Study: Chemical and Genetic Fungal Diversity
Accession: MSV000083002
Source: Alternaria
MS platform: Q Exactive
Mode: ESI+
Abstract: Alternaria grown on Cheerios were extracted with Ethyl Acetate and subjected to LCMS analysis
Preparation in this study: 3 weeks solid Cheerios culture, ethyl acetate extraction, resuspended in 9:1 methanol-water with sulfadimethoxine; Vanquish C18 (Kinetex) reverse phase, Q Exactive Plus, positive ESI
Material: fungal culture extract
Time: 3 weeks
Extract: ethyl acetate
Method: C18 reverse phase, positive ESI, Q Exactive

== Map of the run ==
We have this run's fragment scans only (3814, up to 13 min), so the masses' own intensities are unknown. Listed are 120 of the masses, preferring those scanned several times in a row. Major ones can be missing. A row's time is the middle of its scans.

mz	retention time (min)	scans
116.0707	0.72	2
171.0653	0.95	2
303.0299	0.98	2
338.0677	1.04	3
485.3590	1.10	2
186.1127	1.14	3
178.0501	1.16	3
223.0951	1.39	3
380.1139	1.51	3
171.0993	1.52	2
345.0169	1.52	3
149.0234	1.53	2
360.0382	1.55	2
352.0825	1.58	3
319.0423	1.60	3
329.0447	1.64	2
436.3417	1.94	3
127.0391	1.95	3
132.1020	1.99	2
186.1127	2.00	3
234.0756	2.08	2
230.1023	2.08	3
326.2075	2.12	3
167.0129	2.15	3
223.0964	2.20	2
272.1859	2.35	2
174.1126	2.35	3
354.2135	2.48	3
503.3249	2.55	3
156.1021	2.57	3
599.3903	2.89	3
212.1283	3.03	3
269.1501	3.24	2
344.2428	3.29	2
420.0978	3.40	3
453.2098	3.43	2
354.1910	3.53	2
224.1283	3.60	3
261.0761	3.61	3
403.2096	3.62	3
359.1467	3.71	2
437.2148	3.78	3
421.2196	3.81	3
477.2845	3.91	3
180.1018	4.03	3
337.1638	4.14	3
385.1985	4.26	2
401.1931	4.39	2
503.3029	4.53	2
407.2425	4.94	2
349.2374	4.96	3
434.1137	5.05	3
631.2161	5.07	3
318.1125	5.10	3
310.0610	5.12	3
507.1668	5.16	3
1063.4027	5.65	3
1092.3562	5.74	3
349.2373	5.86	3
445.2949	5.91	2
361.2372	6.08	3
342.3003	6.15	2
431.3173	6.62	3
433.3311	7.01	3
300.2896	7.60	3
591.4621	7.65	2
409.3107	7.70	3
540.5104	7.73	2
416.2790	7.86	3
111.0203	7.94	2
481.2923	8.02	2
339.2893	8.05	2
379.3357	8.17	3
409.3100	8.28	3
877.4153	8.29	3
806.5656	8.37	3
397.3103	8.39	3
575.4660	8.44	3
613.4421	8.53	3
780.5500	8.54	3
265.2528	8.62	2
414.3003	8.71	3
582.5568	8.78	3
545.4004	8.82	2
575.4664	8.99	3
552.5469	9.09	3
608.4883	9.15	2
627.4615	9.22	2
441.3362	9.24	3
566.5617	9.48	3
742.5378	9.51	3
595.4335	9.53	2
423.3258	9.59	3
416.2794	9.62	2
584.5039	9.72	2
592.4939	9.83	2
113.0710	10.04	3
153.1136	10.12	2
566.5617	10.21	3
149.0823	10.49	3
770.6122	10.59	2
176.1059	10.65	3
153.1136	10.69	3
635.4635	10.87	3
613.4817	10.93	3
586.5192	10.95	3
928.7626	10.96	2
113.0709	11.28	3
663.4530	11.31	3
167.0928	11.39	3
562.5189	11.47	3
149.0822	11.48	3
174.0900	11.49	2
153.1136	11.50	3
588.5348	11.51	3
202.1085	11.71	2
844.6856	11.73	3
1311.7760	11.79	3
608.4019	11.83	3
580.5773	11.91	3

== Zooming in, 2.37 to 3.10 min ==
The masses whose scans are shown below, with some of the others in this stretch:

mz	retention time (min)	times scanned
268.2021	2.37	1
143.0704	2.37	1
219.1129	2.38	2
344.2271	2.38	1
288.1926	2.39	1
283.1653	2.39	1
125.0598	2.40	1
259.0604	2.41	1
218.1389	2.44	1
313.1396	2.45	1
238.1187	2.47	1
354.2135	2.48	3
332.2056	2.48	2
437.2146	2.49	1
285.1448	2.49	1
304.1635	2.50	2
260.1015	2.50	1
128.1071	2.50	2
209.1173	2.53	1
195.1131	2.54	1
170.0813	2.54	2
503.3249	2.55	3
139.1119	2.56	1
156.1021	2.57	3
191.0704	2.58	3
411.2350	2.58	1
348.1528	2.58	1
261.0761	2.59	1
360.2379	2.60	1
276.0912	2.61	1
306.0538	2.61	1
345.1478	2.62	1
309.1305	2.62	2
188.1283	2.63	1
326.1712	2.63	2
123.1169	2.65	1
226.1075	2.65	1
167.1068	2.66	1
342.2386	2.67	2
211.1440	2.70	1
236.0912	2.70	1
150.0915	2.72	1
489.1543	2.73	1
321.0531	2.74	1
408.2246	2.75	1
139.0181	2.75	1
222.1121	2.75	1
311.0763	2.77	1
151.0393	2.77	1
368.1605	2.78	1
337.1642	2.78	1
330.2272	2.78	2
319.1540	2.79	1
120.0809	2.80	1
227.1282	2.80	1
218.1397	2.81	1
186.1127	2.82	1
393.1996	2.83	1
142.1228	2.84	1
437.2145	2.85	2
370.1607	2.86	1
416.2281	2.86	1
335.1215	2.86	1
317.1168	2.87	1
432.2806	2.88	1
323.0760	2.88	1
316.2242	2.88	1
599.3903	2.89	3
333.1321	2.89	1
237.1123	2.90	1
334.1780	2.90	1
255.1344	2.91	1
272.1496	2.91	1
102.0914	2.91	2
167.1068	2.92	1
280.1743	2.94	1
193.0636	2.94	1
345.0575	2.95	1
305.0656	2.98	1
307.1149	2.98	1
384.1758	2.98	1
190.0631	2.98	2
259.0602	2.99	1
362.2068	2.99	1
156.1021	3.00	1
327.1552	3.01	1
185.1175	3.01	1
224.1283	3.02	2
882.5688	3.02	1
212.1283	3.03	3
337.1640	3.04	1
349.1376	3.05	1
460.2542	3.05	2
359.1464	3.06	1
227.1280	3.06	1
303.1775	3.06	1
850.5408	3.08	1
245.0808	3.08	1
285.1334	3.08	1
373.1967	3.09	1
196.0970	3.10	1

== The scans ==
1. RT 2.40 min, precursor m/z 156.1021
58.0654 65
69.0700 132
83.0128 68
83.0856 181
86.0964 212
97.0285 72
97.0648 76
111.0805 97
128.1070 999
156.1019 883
Likely formula C8H13NO2 ([M+H]+, ion C8H14NO2+). Confidence 0.96.
Possible structures for C8H13NO2 [M+H]+ (probability): Bemegride, CCC1(C)CC(=O)NC(=O)C1 (9%); 3-hydroxy-2-(2-methylpropyl)-1,2-dihydropyrrol-5-one, CC(C)CC1NC(=O)C=C1O (9%); 3-butan-2-ylpyrrolidine-2,5-dione, CCC(C)C1CC(=O)NC1=O (9%); other (73%)
Peak formulas, by exact mass: 156.1019: C8H14NO2+ (precursor); 128.1070: C7H14NO+ (loss of CO); 111.0805: C7H11O+ (loss of CH3NO); 97.0648: C6H9O+ (loss of C2H5NO); 97.0285: C5H5O2+ (loss of C3H9N); 86.0964: C5H12N+ (loss of C3H2O2); 83.0856: C6H11+ (loss of C2H3NO2); 83.0128: C4H3O2+ (loss of C4H11N); 69.0700: C5H9+ (loss of C3H5NO2); 58.0654: C3H8N+ (loss of C5H6O2)

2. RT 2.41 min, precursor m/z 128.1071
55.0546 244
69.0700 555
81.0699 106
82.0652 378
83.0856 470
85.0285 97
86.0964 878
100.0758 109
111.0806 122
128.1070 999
Composition C7H14NO+; not identified further. Confidence 1.00.
Peak formulas, by exact mass: 128.1070: C7H14NO+ (precursor); 111.0806: C7H11O+ (loss of NH3); 100.0758: C5H10NO+ (loss of C2H4); 86.0964: C5H12N+ (loss of C2H2O); 83.0856: C6H11+ (loss of CH3NO); 82.0652: C5H8N+ (loss of C2H6O); 81.0699: C6H9+ (loss of CH5NO); 69.0700: C5H9+ (loss of C2H5NO); 55.0546: C4H7+ (loss of C3H7NO)

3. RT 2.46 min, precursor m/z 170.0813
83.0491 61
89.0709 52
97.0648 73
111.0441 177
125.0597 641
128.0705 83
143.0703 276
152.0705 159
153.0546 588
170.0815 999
Composition C8H12NO3+; not identified further. Confidence 0.97.
Peak formulas, by exact mass: 170.0815: C8H12NO3+ (precursor); 153.0546: C8H9O3+ (loss of NH3); 152.0705: C8H10NO2+ (loss of H2O); 143.0703: C7H11O3+ (loss of HCN); 128.0705: C6H10NO2+ (loss of C2H2O); 125.0597: C7H9O2+ (loss of CH3NO); 111.0441: C6H7O2+ (loss of C2H5NO); 97.0648: C6H9O+ (loss of C2H3NO2); 83.0491: C5H7O+ (loss of C3H5NO2)

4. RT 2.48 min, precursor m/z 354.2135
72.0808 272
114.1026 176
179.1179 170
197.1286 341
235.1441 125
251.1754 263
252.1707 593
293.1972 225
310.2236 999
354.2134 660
Best ion formula, uncertain: C16H28N5O4+. Confidence 0.54.
Peak formulas, by exact mass: 354.2134: C16H28N5O4+ (precursor); 310.2236: C15H28N5O2+ (loss of CO2); 293.1972: C15H25N4O2+ (loss of CH3NO2); 252.1707: C13H22N3O2+; 251.1754: C14H23N2O2+; 235.1441: C13H19N2O2+; 197.1286: C10H17N2O2+; 179.1179: C10H15N2O+; 114.1026: C5H12N3+; 72.0808: C4H10N+

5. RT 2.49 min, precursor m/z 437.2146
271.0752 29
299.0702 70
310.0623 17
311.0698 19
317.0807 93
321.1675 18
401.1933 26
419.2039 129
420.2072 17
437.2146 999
Likely formula C21H34O8 ([M+Na]+, ion C21H34NaO8+).

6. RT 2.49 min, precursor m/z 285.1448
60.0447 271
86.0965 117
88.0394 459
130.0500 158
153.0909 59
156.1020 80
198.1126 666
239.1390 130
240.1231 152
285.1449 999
Composition C13H21N2O5+; not identified further. Confidence 0.99. Likely class: Carboxylic acids and derivatives.
Peak formulas, by exact mass: 285.1449: C13H21N2O5+ (precursor); 240.1231: C12H18NO4+ (loss of CH3NO); 239.1390: C12H19N2O3+ (loss of CH2O2); 198.1126: C10H16NO3+ (loss of C3H5NO2); 156.1020: C8H14NO2+; 153.0909: C9H13O2+; 130.0500: C5H8NO3+; 88.0394: C3H6NO2+; 86.0965: C5H12N+; 60.0447: C2H6NO+

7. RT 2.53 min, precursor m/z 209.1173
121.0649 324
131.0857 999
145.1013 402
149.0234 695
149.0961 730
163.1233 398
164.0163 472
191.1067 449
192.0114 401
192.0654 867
Composition C12H17O3+; not identified further. Confidence 0.99.
Possible structures for C12H16O3 [M+H]+ (probability): 2-[4-oxo-5-[(Z)-pent-2-enyl]cyclopent-2-en-1-yl]acetic acid, CCC=CCC1C(=O)C=CC1CC(=O)O (11%); other (89%)
Peak formulas, by exact mass: 191.1067: C12H15O2+ (loss of H2O); 149.0961: C10H13O+ (loss of C2H4O2); 145.1013: C11H13+ (loss of CH2O2 + H2O); 131.0857: C10H11+ (loss of C2H6O3); 121.0649: C8H9O+ (loss of C4H8O2)

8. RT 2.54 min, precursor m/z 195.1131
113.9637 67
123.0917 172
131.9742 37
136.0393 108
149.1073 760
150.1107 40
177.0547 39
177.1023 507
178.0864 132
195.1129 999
Composition C10H15N2O2+; not identified further. Confidence 0.99.
Possible structures for C10H14N2O2 [M+H]+ (probability): 3-ethyl-4-(1H-imidazol-5-ylmethyl)oxolan-2-one, CCC1C(=O)OCC1Cc1cnc[nH]1 (11%); Laccarin, CC(O)=C1C(O)=NC2C1=NCCC2C (7%); 3-(4,5,6,7-tetrahydro-1H-benzimidazol-2-yl)propanoic acid, O=C(O)CCc1nc2c([nH]1)CCCC2 (4%); other (78%)
Peak formulas, by exact mass: 195.1129: C10H15N2O2+ (precursor); 178.0864: C10H12NO2+ (loss of NH3); 177.1023: C10H13N2O+ (loss of H2O); 149.1073: C9H13N2+ (loss of CH2O2); 136.0393: C7H6NO2+ (loss of C3H9N); 123.0917: C7H11N2+ (loss of C3H4O2)

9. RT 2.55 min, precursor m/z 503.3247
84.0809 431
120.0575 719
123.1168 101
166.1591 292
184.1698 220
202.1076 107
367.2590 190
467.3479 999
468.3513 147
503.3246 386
Mass differences fit HCl to 467.3479. Low-mass fragments fit 166.1591 C11H20N+, 123.1168 C9H15+, 84.0809 C5H10N+. No formula scored well. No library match.

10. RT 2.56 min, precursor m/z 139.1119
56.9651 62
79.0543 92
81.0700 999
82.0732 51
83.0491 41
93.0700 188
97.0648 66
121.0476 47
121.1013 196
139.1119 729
Composition C9H15O+; not identified further. Confidence 1.00.
Peak formulas, by exact mass: 139.1119: C9H15O+ (precursor); 121.1013: C9H13+ (loss of H2O); 97.0648: C6H9O+ (loss of C3H6); 93.0700: C7H9+ (loss of C2H6O); 83.0491: C5H7O+ (loss of C4H8); 81.0700: C6H9+ (loss of C3H6O); 79.0543: C6H7+ (loss of C3H8O)

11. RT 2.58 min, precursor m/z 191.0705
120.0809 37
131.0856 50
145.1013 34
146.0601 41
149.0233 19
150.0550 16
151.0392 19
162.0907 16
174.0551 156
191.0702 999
Probably not a sample metabolite as such: calcium adduct ion, CaC5H15N2O3+. Confidence 0.56.

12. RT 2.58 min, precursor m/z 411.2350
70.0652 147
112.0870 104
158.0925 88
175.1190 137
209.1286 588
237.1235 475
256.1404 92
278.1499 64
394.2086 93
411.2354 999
Mass differences fit NH3 to 394.2086. Formula candidates: C18H31N6O5+ 0.77. Top candidate: [M+H]+ of C18H30N6O5. If C18H31N6O5+: fragment formulas: 394.2086 C18H28N5O5+, 278.1499 C14H20N3O3+, 256.1404 C10H18N5O3+, 237.1235 C12H17N2O3+, 209.1286 C11H17N2O2+, 175.1190 C6H15N4O2+, 158.0925 C6H12N3O2+, 112.0870 C5H10N3+, 70.0652 C4H8N+. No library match.

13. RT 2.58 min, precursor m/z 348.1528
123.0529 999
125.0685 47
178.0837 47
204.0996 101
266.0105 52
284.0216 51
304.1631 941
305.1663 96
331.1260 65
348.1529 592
Likely formula C15H23N3O5 ([M+Na]+, ion C15H23N3NaO5+). Confidence 0.95.
Peak formulas, by exact mass: 348.1529: C15H23N3NaO5+ (precursor); 331.1260: C15H20N2NaO5+ (loss of NH3); 304.1631: C14H23N3NaO3+ (loss of CO2); 204.0996: C10H15NNaO2+; 178.0837: C8H13NNaO2+; 125.0685: C4H10N2NaO+; 123.0529: C4H8N2NaO+

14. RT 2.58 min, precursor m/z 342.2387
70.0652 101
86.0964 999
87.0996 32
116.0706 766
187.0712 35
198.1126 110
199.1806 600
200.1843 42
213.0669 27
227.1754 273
Tentatively Ile-Ile-Pro, CCC(C)C(N)C(=O)NC(C(=O)N1CCCC1C(=O)O)C(C)CC or a related isomer (C17H31N3O4, [M+H]+). Confidence 0.52. Likely class: Carboxylic acids and derivatives.
Possible structures for C17H31N3O4 [M+H]+ (probability): Ile-Ile-Pro, CCC(C)C(N)C(=O)NC(C(=O)N1CCCC1C(=O)O)C(C)CC (25%); Ile-Leu-Pro, CCC(C)C(N)C(=O)NC(CC(C)C)C(=O)N1CCCC1C(=O)O (8%); Leu-Ile-Pro, CCC(C)C(NC(=O)C(N)CC(C)C)C(=O)N1CCCC1C(=O)O (5%); Leu-Leu-Pro, CC(C)CC(N)C(=O)NC(CC(C)C)C(=O)N1CCCC1C(=O)O (5%); other (57%)
Peak formulas, by exact mass: 227.1754: C12H23N2O2+; 199.1806: C11H23N2O+; 198.1126: C10H16NO3+; 116.0706: C5H10NO2+; 86.0964: C5H12N+; 70.0652: C4H8N+

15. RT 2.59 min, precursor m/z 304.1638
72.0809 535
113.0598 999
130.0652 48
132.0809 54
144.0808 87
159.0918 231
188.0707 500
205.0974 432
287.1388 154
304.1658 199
Low-mass fragments fit 159.0918 C10H11N2+, 144.0808 C10H10N+, 132.0809 C9H10N+, 113.0598 C6H9O2+, 72.0809 C4H10N+. Formula candidates: C14H23N3NaO3+ 0.10. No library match.

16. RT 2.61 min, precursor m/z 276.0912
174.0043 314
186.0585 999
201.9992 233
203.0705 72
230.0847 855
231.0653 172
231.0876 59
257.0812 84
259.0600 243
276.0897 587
Probably not a sample metabolite as such: calcium adduct ion, CaC13H18NO3+. Confidence 0.56.

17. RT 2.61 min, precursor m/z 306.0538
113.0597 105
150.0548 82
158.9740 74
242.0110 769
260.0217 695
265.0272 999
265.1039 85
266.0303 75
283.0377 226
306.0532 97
Low-mass fragments fit 113.0597 C6H9O2+. No formula scored well. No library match.

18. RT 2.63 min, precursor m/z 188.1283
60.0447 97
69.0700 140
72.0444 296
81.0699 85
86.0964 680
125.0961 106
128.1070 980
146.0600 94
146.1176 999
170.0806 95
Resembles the [M+H]+ spectrum of N-(5-acetamidopentyl)acetamide (CC(=O)NCCCCCNC(C)=O, m/z 187.1441); the precursor differs by +O -HN. Ion C9H18NO3+, neutral C9H17NO3. The formula is firmer than the structure.
Peak formulas, by exact mass: 146.1176: C7H16NO2+ (loss of C2H2O); 128.1070: C7H14NO+ (loss of C2H4O2); 86.0964: C5H12N+; 72.0444: C3H6NO+; 69.0700: C5H9+; 60.0447: C2H6NO+

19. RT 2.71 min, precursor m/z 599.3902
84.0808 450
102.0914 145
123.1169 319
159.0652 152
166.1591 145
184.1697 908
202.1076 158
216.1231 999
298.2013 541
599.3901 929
Best ion formula, uncertain: C31H55N2O9+. Confidence 0.67.
Peak formulas, by exact mass: 599.3901: C31H55N2O9+ (precursor); 298.2013: C16H28NO4+; 216.1231: C10H18NO4+; 202.1076: C9H16NO4+; 184.1697: C11H22NO+; 166.1591: C11H20N+; 159.0652: C7H11O4+; 123.1169: C9H15+; 102.0914: C5H12NO+; 84.0808: C5H10N+

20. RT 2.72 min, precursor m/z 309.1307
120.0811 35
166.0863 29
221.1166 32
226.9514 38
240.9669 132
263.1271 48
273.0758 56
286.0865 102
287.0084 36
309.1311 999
Low-mass fragments fit 120.0811 C8H10N+. No formula scored well. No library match.

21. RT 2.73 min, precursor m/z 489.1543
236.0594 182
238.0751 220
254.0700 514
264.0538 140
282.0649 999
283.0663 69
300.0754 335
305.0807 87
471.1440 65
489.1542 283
The ion is best explained as C19H19F2N10O4+.
Peak formulas, by exact mass: 489.1542: C19H19F2N10O4+ (precursor); 471.1440: C19H17F2N10O3+ (loss of H2O); 305.0807: C9H11F2N6O4+; 300.0754: C11H7FN9O+; 238.0751: C6H10F2N5O3+; 236.0594: C6H8F2N5O3+

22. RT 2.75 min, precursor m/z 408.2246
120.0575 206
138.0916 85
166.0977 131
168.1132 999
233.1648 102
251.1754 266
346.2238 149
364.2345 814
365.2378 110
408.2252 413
Mass differences fit CO2 to 364.2345. Low-mass fragments fit 168.1132 C8H14N3O+, 166.0977 C8H12N3O+, 138.0916 C8H12NO+. Formula candidates: C19H30N5O5+ 0.11. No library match.

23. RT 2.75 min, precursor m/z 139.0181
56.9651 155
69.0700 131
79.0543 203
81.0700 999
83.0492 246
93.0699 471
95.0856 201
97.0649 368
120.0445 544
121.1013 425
No formula scored well. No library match.

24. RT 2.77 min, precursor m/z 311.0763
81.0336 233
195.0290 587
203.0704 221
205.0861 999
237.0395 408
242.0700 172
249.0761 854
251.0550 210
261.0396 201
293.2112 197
Likely formula C14H14O8 ([M+H]+, ion C14H15O8+). Confidence 0.94.
Peak formulas, by exact mass: 261.0396: C13H9O6+; 251.0550: C12H11O6+ (loss of C2H4O2); 249.0761: C13H13O5+ (loss of CH2O3); 237.0395: C11H9O6+ (loss of C3H6O2); 205.0861: C12H13O3+; 203.0704: C12H11O3+; 195.0290: C9H7O5+; 81.0336: C5H5O+

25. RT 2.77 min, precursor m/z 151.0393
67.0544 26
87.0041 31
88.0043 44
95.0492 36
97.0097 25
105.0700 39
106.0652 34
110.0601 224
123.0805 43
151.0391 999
Best ion formula, uncertain: C8H7O3+. The call may need more than this one scan.

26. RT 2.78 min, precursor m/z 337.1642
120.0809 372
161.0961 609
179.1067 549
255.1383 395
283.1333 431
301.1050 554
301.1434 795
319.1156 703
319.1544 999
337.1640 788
Mass differences fit H2O to 319.1544, 2 H2O to 301.1434, 3 H2O to 283.1333. Low-mass fragments fit 120.0809 C8H10N+. No formula scored well. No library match.

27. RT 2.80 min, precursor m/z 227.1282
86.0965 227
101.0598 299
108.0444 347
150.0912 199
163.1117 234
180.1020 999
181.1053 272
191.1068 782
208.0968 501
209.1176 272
Mass differences fit H2O to 209.1176, 2 H2O to 191.1068, CH2O2 + H2O to 163.1117. Low-mass fragments fit 163.1117 C11H15O+, 150.0912 C9H12NO+, 101.0598 C5H9O2+, 86.0965 C5H12N+. No formula scored well. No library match.

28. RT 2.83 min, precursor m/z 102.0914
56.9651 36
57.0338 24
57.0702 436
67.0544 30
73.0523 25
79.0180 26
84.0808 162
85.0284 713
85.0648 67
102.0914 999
Composition C5H12NO+; not identified further.

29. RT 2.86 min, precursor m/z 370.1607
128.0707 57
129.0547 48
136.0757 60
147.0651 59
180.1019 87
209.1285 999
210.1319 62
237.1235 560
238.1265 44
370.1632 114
Best formula C16H23N3O7 as [M+H]+; not identified further.
Peak formulas, by exact mass: 370.1632: C16H24N3O7+ (precursor); 237.1235: C12H17N2O3+; 209.1285: C11H17N2O2+; 180.1019: C10H14NO2+; 147.0651: C6H11O4+; 136.0757: C8H10NO+; 129.0547: C6H9O3+; 128.0707: C6H10NO2+

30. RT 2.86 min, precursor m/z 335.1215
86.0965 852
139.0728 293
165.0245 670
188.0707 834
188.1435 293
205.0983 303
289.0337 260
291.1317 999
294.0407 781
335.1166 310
Mass differences fit CO2 to 291.1317. Low-mass fragments fit 86.0965 C5H12N+. No formula scored well. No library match.

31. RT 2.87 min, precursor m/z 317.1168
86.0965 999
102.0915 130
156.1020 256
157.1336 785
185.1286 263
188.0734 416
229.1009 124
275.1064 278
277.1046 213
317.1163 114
Likely formula C13H20N2O5S ([M+H]+, ion C13H21N2O5S+). Confidence 0.90. Likely class: Carboxylic acids and derivatives.
Peak formulas, by exact mass: 317.1163: C13H21N2O5S+ (precursor); 275.1064: C11H19N2O4S+ (loss of C2H2O); 229.1009: C10H17N2O2S+ (loss of C3H4O3); 188.0734: C8H14NO2S+; 185.1286: C9H17N2O2+; 157.1336: C8H17N2O+; 156.1020: C8H14NO2+; 102.0915: C5H12NO+; 86.0965: C5H12N+

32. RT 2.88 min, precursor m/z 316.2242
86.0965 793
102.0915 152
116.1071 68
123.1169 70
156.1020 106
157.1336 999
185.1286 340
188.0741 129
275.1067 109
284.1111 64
Likely formula C15H29N3O4 ([M+H]+, ion C15H30N3O4+). Confidence 0.95.
Possible structures for C15H29N3O4 [M+H]+ (probability): Ala-Ile-Ile, CCC(C)C(NC(=O)C(NC(=O)C(C)N)C(C)CC)C(=O)O (8%); Ala-Ile-Leu, CCC(C)C(NC(=O)C(C)N)C(=O)NC(CC(C)C)C(=O)O (6%); Ala-Leu-Ile, CCC(C)C(NC(=O)C(CC(C)C)NC(=O)C(C)N)C(=O)O (5%); Ala-Leu-Leu, CC(C)CC(NC(=O)C(CC(C)C)NC(=O)C(C)N)C(=O)O (3%); other (78%)
Peak formulas, by exact mass: 185.1286: C9H17N2O2+; 157.1336: C8H17N2O+; 156.1020: C8H14NO2+; 123.1169: C9H15+; 116.1071: C6H14NO+; 102.0915: C5H12NO+; 86.0965: C5H12N+

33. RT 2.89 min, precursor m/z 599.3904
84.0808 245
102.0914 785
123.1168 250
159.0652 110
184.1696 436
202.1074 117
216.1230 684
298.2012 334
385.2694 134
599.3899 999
Formula candidates: C31H55N2O9+ 0.67. If C31H55N2O9+: assigned ions: 385.2694 C20H37N2O5+, 298.2012 C16H28NO4+, 216.1230 C10H18NO4+, 202.1074 C9H16NO4+, 184.1696 C11H22NO+, 159.0652 C7H11O4+, 123.1168 C9H15+, 102.0914 C5H12NO+, 84.0808 C5H10N+. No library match.

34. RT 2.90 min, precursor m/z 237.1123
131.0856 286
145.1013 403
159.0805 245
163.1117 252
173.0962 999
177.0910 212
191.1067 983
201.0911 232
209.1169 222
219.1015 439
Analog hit: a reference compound | CC(C(=O)O)=C1CCC2(C)CCC(=O)C(C)C2C1=O | [M+H]+ | delta -28.0313 | -C2H4. So [M+H]+ of C13H16O4. Treat the relationship as a lead only.
Peak formulas, by exact mass: 219.1015: C13H15O3+ (loss of H2O); 209.1169: C12H17O3+ (loss of CO); 201.0911: C13H13O2+ (loss of 2 H2O); 191.1067: C12H15O2+ (loss of CH2O2); 177.0910: C11H13O2+ (loss of C2H4O2); 173.0962: C12H13O+ (loss of CH2O2 + H2O); 163.1117: C11H15O+ (loss of C2H2O3); 159.0805: C11H11O+ (loss of C2H6O3); 145.1013: C11H13+ (loss of C2H4O4); 131.0856: C10H11+

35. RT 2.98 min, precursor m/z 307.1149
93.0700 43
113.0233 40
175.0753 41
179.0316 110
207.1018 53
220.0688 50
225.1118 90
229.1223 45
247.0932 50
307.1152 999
Best ion formula, uncertain: C14H20NaO6+. This scan alone may not settle the call. Confidence 0.88.
Peak formulas, by exact mass: 307.1152: C14H20NaO6+ (precursor); 247.0932: C12H16NaO4+ (loss of C2H4O2); 225.1118: C12H17O4+ (loss of C2H3NaO2); 207.1018: C12H15O3+; 179.0316: C7H8NaO4+; 175.0753: C11H11O2+; 113.0233: C5H5O3+; 93.0700: C7H9+

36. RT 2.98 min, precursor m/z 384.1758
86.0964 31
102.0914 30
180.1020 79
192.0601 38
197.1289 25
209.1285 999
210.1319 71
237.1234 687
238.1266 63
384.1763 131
Best ion formula, uncertain: C17H26N3O7+. Confidence 0.51.
Peak formulas, by exact mass: 384.1763: C17H26N3O7+ (precursor); 237.1234: C12H17N2O3+; 209.1285: C11H17N2O2+; 180.1020: C10H14NO2+

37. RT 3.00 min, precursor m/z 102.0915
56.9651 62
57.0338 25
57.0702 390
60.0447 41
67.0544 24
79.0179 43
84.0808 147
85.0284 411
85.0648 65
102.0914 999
Composition C5H12NO+; not identified further. Confidence 1.00.
Peak formulas, by exact mass: 102.0914: C5H12NO+ (precursor); 85.0648: C5H9O+ (loss of NH3); 84.0808: C5H10N+ (loss of H2O); 67.0544: C5H7+ (loss of H2O + NH3); 60.0447: C2H6NO+ (loss of C3H6); 57.0702: C4H9+ (loss of CH3NO); 57.0338: C3H5O+ (loss of C2H7N)

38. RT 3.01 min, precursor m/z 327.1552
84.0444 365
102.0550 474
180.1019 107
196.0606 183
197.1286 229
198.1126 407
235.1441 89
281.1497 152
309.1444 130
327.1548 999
Composition C15H23N2O6+; not identified further. Confidence 0.99.
Peak formulas, by exact mass: 327.1548: C15H23N2O6+ (precursor); 309.1444: C15H21N2O5+ (loss of H2O); 281.1497: C14H21N2O4+ (loss of CH2O2); 235.1441: C13H19N2O2+ (loss of C2H4O4); 198.1126: C10H16NO3+; 197.1286: C10H17N2O2+; 196.0606: C9H10NO4+; 180.1019: C10H14NO2+; 102.0550: C4H8NO2+; 84.0444: C4H6NO+

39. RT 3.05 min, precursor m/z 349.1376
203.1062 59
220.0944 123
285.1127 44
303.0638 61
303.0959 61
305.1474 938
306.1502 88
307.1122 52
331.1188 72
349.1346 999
Mass differences fit CO2 to 305.1474, C5H7NO3 to 220.0944. No formula scored well. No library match.

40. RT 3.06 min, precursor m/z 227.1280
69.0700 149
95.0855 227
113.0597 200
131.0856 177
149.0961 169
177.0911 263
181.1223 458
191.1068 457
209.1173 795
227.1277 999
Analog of 2-((1S)-1-Hydroxypentyl)-4-methoxy-2,3-dihydropyran-6-one (CCCCC(O)C1CC(OC)=CC(=O)O1); mass difference +12.0000, +C. That gives C12H18O4 ([M+H]+). The formula is firmer than the structure.
Peak formulas, by exact mass: 227.1277: C12H19O4+ (precursor); 209.1173: C12H17O3+ (loss of H2O); 191.1068: C12H15O2+ (loss of 2 H2O); 181.1223: C11H17O2+ (loss of CH2O2); 177.0911: C11H13O2+; 149.0961: C10H13O+ (loss of C2H6O3); 131.0856: C10H11+; 113.0597: C6H9O2+; 95.0855: C7H11+; 69.0700: C5H9+

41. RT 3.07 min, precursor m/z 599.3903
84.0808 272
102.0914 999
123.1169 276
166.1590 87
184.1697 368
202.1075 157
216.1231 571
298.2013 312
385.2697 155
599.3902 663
Formula candidates: C31H55N2O9+ 0.64. If C31H55N2O9+: assigned product ions: 385.2697 C20H37N2O5+, 298.2013 C16H28NO4+, 216.1231 C10H18NO4+, 202.1075 C9H16NO4+, 184.1697 C11H22NO+, 166.1590 C11H20N+, 123.1169 C9H15+, 102.0914 C5H12NO+, 84.0808 C5H10N+. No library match.

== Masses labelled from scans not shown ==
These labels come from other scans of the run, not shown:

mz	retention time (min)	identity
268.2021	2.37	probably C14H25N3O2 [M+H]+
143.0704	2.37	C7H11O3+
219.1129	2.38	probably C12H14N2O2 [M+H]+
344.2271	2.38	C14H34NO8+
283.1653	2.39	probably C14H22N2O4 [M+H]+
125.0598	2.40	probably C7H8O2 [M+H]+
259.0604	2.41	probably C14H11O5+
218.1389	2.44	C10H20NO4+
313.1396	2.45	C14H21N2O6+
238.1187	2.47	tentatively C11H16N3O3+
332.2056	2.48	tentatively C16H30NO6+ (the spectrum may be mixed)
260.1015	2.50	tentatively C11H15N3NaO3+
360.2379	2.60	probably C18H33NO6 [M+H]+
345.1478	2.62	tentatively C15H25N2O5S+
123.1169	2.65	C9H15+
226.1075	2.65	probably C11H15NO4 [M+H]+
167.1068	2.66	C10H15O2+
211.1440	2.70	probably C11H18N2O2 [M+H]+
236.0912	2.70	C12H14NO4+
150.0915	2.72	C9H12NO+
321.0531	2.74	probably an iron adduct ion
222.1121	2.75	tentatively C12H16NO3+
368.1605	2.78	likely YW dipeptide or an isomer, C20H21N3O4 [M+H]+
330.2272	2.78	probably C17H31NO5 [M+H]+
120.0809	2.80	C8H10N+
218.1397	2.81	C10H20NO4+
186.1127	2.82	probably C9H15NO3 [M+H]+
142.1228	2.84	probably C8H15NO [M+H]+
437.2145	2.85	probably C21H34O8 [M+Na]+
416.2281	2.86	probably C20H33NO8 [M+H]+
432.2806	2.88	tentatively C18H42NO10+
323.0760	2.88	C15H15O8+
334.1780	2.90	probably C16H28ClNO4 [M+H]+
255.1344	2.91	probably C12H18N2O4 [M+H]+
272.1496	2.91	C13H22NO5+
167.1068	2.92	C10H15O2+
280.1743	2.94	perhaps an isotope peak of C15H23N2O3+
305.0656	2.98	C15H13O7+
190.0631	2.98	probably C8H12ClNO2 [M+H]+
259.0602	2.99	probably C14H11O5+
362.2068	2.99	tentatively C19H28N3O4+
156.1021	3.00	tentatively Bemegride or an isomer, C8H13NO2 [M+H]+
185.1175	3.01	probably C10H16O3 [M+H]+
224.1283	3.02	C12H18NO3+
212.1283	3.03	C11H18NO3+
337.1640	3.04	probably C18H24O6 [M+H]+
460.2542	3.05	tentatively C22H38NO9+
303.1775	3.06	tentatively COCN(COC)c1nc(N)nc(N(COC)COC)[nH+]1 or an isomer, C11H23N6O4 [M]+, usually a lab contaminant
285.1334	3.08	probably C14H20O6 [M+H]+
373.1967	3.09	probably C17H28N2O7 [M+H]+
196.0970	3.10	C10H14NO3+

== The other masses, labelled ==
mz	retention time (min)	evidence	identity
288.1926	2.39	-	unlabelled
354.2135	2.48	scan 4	tentatively C16H28N5O4+
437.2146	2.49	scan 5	probably C21H34O8 [M+Na]+
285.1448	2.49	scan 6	C13H21N2O5+
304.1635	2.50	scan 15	unlabelled
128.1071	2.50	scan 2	C7H14NO+
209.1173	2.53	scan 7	C12H17O3+
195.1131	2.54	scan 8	C10H15N2O2+
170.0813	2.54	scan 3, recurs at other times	C8H12NO3+ (perhaps background, or a peak's tail)
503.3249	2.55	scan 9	unlabelled
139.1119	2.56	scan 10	C9H15O+
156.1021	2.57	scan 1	probably C8H13NO2 [M+H]+
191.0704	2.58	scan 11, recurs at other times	probably a calcium adduct ion (perhaps background, or a peak's tail)
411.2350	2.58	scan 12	unlabelled
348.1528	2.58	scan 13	probably C15H23N3O5 [M+Na]+
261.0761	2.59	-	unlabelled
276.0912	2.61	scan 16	probably a calcium adduct ion
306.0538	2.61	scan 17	unlabelled
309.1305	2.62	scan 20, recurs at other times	unlabelled (perhaps background, or a peak's tail)
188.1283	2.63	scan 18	probably C9H17NO3 [M+H]+
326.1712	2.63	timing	probably [M+H]+ of the molecule that gives 348.1528 (C15H23N3O5)
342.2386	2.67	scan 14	tentatively Ile-Ile-Pro or an isomer, C17H31N3O4 [M+H]+
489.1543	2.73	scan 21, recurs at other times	C19H19F2N10O4+ (perhaps background, or a peak's tail)
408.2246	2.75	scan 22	unlabelled
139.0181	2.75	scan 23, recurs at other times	unlabelled (perhaps background, or a peak's tail)
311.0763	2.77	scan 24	probably C14H14O8 [M+H]+
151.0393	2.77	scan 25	tentatively C8H7O3+
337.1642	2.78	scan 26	unlabelled
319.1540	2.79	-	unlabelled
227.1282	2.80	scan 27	unlabelled
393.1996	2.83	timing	probably [2M+Na]+ of the molecule that gives 186.1127 (C9H15NO3)
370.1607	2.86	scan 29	probably C16H23N3O7 [M+H]+
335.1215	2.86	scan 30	unlabelled
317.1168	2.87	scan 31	probably C13H20N2O5S [M+H]+
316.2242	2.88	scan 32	probably C15H29N3O4 [M+H]+
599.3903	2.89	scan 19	tentatively C31H55N2O9+
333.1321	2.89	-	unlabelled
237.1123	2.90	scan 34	probably C13H16O4 [M+H]+
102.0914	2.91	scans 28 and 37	probably C5H12NO+
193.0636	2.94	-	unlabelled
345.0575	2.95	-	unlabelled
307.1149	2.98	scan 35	tentatively C14H20NaO6+
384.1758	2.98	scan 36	tentatively C17H26N3O7+
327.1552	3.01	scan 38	C15H23N2O6+
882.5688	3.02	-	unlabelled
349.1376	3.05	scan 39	unlabelled
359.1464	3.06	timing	probably [M+Na]+ of the molecule that gives 337.1640 (C18H24O6)
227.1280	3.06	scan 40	probably C12H18O4 [M+H]+
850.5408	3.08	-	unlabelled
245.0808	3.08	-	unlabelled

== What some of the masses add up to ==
- At 2.58 min, 2 masses probably come from one molecule, C15H23N3O5: 348.1528 [M+Na]+ and 326.1712 [M+H]+.
- At 2.82 min, 2 masses probably come from one molecule, C9H15NO3: 186.1127 [M+H]+ and 393.1996 [2M+Na]+.
- At 3.04 min, 2 masses probably come from one molecule, C18H24O6: 337.1640 [M+H]+ and 359.1464 [M+Na]+.